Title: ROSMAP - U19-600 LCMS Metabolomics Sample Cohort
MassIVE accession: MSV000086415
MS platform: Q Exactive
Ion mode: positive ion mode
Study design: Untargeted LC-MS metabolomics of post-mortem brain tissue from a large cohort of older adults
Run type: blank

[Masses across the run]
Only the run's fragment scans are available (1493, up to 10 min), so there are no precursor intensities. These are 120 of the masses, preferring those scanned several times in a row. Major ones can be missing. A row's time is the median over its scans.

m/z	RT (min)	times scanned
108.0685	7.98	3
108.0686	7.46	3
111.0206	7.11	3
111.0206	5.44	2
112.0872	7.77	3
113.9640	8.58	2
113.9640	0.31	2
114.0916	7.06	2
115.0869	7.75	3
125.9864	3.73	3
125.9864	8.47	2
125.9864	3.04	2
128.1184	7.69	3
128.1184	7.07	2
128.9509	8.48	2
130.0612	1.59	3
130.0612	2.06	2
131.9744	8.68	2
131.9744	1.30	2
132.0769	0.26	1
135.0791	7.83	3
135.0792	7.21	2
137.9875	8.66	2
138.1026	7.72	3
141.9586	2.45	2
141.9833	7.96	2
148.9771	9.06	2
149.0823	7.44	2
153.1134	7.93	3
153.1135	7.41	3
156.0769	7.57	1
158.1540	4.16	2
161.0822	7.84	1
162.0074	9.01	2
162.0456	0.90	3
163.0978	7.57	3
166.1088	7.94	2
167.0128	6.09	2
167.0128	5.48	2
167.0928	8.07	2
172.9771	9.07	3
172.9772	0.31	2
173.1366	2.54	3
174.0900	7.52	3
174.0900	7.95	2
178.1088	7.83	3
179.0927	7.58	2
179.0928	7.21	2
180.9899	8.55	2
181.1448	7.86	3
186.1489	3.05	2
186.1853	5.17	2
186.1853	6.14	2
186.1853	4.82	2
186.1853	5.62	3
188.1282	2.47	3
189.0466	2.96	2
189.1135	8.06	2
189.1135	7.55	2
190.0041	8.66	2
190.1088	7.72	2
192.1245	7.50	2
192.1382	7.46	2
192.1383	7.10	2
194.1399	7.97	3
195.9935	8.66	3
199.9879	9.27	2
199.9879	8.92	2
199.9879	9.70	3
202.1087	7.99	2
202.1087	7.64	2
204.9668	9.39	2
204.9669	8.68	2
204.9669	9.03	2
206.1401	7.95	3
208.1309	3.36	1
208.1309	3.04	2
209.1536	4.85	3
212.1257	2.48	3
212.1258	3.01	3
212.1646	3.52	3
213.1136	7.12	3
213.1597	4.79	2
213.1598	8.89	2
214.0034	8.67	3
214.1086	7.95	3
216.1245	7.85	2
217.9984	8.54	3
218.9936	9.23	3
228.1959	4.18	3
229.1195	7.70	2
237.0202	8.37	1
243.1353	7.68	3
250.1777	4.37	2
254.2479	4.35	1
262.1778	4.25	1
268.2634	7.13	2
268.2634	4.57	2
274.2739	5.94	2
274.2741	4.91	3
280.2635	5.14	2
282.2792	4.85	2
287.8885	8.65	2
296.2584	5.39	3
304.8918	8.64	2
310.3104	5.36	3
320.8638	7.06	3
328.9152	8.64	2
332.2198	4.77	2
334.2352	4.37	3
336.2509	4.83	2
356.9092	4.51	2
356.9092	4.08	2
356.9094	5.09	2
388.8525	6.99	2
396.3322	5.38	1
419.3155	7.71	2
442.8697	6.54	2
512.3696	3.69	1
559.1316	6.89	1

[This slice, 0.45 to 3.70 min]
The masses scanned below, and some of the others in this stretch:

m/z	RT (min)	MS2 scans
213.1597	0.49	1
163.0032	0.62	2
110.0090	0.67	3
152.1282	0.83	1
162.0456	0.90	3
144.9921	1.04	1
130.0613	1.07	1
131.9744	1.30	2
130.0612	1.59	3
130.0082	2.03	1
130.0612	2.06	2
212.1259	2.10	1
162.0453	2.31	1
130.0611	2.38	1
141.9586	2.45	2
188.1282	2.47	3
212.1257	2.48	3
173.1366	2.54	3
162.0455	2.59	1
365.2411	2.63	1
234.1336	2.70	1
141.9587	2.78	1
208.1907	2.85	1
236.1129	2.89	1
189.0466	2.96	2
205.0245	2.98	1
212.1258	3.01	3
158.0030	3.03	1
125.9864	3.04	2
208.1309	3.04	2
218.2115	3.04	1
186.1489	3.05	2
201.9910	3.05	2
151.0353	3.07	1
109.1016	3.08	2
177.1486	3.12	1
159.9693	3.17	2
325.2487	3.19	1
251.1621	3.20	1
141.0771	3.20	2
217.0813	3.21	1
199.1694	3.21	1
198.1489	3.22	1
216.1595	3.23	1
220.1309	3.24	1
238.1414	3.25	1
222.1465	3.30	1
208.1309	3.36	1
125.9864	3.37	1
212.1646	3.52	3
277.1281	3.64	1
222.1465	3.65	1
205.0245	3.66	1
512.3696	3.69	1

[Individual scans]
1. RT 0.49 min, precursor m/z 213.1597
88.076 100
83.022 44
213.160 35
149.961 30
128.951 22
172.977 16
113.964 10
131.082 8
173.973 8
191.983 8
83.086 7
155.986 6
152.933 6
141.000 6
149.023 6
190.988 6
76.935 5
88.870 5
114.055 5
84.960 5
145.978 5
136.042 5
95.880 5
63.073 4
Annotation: Tentatively N-cyclohexylmorpholine-4-carboxamide, O=C(NC1CCCCC1)N1CCOCC1 or a related isomer (C11H20N2O2, [M+H]+).

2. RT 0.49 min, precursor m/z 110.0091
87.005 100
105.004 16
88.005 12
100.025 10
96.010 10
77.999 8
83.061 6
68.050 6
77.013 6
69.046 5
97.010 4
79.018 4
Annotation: Reads as magnesium adduct ion (MgC3H4NO2+).

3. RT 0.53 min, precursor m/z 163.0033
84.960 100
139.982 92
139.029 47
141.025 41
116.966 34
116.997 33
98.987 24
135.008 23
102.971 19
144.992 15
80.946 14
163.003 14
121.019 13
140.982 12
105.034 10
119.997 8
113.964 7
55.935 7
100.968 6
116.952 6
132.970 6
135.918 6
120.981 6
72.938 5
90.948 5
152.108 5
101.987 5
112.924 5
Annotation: Reads as inorganic or metal-containing ion.

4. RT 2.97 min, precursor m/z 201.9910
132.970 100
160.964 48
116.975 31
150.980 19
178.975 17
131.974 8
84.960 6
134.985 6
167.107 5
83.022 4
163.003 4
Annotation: Reads as inorganic or metal-containing ion.

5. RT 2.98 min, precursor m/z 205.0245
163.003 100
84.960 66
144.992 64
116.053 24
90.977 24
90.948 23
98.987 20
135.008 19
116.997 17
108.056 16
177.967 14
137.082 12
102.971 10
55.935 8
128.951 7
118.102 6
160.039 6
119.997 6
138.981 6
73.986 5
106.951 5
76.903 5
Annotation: Reads as inorganic or metal-containing ion.

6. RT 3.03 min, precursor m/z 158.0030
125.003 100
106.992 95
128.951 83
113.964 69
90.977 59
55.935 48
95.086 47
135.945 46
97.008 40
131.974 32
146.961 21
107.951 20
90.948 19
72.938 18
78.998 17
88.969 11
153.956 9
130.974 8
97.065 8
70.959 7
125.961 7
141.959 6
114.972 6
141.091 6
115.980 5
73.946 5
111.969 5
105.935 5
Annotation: Reads as iron adduct ion (FeC5H10O2+). A better scan would help confirm this.

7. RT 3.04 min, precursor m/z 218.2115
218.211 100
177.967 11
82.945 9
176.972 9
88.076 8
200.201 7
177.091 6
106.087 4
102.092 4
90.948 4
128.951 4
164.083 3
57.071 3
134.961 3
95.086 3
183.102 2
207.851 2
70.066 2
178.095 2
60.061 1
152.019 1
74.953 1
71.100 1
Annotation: The ion is C12H28NO2+.

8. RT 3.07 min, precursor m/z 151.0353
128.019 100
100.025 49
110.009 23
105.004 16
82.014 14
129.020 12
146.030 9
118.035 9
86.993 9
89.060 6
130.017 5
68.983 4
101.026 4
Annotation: Reads as magnesium adduct ion (MgC5H7N2O2+).

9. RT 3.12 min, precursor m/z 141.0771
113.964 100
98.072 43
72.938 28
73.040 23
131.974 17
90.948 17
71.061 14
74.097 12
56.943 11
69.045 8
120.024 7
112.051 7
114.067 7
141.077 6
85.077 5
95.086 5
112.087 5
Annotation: Ion formula probably C5H9N4O+. Some main peaks are unassigned, so the spectrum may be mixed.

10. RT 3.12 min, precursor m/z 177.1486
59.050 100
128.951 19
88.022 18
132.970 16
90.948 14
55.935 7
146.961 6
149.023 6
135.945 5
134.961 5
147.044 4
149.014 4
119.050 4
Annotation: Ion C9H21O3+, likely [M+H]+ of C9H20O3; structure open.
Peak formulas, by exact mass:
  59.050 C3H7O+

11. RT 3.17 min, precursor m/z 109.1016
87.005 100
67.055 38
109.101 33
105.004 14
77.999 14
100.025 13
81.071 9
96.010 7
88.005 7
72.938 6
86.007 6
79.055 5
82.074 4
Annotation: The ion is C8H13+. Possibly formed in the source. Some main peaks are unassigned, so the spectrum may be mixed.

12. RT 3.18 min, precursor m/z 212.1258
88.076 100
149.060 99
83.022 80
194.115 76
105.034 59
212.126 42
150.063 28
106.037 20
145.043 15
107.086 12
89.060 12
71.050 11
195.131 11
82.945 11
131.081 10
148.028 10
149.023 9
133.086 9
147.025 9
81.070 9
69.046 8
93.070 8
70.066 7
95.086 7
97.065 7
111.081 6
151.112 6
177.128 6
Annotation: Precursor loses H2O to 194.115. Small ions: 133.086 C6H13O3+, 89.060 C4H9O2+, 88.076 C4H10NO+, 71.050 C4H7O+, 70.066 C4H8N+.

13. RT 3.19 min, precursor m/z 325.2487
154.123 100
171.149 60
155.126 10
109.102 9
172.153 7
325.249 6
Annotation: Ion C18H33N2O3+, likely [M+H]+ of C18H32N2O3; structure open.
Peak formulas, by exact mass:
  325.249 C18H33N2O3+ precursor
  171.149 C9H19N2O+
  154.123 C9H16NO+
  109.102 C8H13+

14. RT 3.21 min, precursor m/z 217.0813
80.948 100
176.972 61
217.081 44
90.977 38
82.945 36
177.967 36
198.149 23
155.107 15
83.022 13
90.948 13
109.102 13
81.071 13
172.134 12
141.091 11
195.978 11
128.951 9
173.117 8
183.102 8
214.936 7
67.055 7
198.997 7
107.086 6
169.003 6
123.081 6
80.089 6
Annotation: Not annotated.

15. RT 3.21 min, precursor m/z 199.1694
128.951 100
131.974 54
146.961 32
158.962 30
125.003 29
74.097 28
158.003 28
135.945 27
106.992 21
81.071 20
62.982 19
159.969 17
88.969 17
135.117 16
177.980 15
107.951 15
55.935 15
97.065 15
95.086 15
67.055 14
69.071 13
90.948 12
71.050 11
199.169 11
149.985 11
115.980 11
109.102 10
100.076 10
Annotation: Ion C12H23O2+, likely [M+H]+ of C12H22O2; structure open. Some main peaks are unassigned, so the spectrum may be mixed.

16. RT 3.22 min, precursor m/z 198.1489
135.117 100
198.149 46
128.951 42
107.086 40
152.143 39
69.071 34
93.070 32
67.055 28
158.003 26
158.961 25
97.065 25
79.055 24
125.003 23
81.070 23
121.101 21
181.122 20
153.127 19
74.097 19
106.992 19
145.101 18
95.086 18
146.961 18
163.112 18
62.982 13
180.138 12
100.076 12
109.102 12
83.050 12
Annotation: Ion formula probably C11H20NO2+.
Peak formulas, by exact mass:
  198.149 C11H20NO2+ precursor
  181.122 C11H17O2+
  180.138 C11H18NO+
  163.112 C11H15O+
  153.127 C10H17O+
  152.143 C10H18N+
  145.101 C11H13+
  135.117 C10H15+
  121.101 C9H13+
  109.102 C8H13+
  107.086 C8H11+
  100.076 C5H10NO+
  97.065 C6H9O+
  95.086 C7H11+
  93.070 C7H9+
  83.050 C5H7O+
  81.070 C6H9+
  79.055 C6H7+
  74.097 C4H12N+
  69.071 C5H9+
  67.055 C5H7+

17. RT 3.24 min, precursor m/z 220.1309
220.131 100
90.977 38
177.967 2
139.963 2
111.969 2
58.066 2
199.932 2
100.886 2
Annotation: Ion formula probably C11H19NNaO2+. This ion alone may not settle the call.

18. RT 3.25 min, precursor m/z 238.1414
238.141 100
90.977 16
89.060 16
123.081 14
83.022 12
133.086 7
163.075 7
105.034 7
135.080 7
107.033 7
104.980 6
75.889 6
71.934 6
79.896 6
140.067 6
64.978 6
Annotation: The ion is C11H21NNaO3+. This ion alone may not settle the call.

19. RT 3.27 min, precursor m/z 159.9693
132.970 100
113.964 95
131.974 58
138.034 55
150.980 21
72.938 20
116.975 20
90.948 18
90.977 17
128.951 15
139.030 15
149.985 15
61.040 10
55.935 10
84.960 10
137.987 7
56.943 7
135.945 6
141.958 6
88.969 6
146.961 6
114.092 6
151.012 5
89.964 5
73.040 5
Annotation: Reads as inorganic or metal-containing ion.

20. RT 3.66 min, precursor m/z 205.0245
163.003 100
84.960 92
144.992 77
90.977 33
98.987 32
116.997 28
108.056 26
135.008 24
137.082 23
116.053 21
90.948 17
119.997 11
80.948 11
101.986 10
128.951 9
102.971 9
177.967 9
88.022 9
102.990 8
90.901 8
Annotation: Reads as inorganic or metal-containing ion.

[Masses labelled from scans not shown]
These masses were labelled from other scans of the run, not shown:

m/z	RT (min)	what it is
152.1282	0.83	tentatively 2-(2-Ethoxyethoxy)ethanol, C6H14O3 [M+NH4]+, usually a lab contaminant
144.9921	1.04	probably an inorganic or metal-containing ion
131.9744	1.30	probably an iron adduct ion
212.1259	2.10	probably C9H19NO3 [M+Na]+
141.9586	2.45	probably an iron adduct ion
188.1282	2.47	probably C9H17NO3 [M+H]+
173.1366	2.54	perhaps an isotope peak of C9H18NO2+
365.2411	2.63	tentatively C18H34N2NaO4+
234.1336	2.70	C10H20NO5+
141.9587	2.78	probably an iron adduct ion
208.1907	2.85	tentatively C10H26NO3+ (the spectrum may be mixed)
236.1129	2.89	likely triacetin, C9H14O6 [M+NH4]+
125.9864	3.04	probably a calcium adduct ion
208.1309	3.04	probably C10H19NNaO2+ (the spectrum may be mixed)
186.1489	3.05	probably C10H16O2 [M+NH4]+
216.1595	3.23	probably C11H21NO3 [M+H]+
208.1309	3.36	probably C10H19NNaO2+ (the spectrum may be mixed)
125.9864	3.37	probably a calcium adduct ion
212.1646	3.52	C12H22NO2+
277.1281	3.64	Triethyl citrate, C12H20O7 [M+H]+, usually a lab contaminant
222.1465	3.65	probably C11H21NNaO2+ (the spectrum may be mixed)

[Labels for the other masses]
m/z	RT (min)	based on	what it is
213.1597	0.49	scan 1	tentatively N-cyclohexylmorpholine-4-carboxamide or an isomer, C11H20N2O2 [M+H]+, usually a lab contaminant
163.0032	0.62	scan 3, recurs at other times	probably an inorganic or metal-containing ion (perhaps background, or a peak's tail)
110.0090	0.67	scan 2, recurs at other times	probably a magnesium adduct ion (perhaps background, or a peak's tail)
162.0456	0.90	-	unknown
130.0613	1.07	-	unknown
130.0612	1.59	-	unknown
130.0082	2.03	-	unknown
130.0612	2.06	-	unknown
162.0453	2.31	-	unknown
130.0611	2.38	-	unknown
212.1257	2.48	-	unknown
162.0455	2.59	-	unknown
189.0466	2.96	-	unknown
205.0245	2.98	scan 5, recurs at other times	probably an inorganic or metal-containing ion (perhaps background, or a peak's tail)
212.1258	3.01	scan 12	unknown
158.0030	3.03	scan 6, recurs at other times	probably an iron adduct ion (perhaps background, or a peak's tail)
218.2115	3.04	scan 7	probably C12H28NO2+
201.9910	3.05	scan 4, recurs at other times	probably an inorganic or metal-containing ion (perhaps background, or a peak's tail)
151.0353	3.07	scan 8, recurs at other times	probably a magnesium adduct ion (perhaps background, or a peak's tail)
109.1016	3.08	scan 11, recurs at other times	probably C8H13+ (the spectrum may be mixed) (perhaps background, or a peak's tail)
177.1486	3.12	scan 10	probably C9H20O3 [M+H]+
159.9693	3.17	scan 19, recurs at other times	probably an inorganic or metal-containing ion (perhaps background, or a peak's tail)
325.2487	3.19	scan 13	probably C18H32N2O3 [M+H]+
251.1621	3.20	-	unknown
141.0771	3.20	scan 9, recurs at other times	tentatively C5H9N4O+ (the spectrum may be mixed) (perhaps background, or a peak's tail)
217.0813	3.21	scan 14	unknown
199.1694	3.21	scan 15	probably C12H22O2 [M+H]+ (the spectrum may be mixed)
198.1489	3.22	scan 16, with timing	probably [M+H-H2O]+ of the molecule that gives 216.1595 (C11H21NO3)
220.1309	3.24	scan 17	tentatively C11H19NNaO2+
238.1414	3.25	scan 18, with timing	probably [M+Na]+ of the molecule that gives 216.1595 (C11H21NO3)
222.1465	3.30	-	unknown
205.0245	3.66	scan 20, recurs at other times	probably an inorganic or metal-containing ion (perhaps background, or a peak's tail)
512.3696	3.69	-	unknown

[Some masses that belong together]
- At 3.23 min, 3 masses probably come from one molecule, C11H21NO3: 216.1595 [M+H]+, 238.1414 [M+Na]+ and 198.1489 [M+H-H2O]+.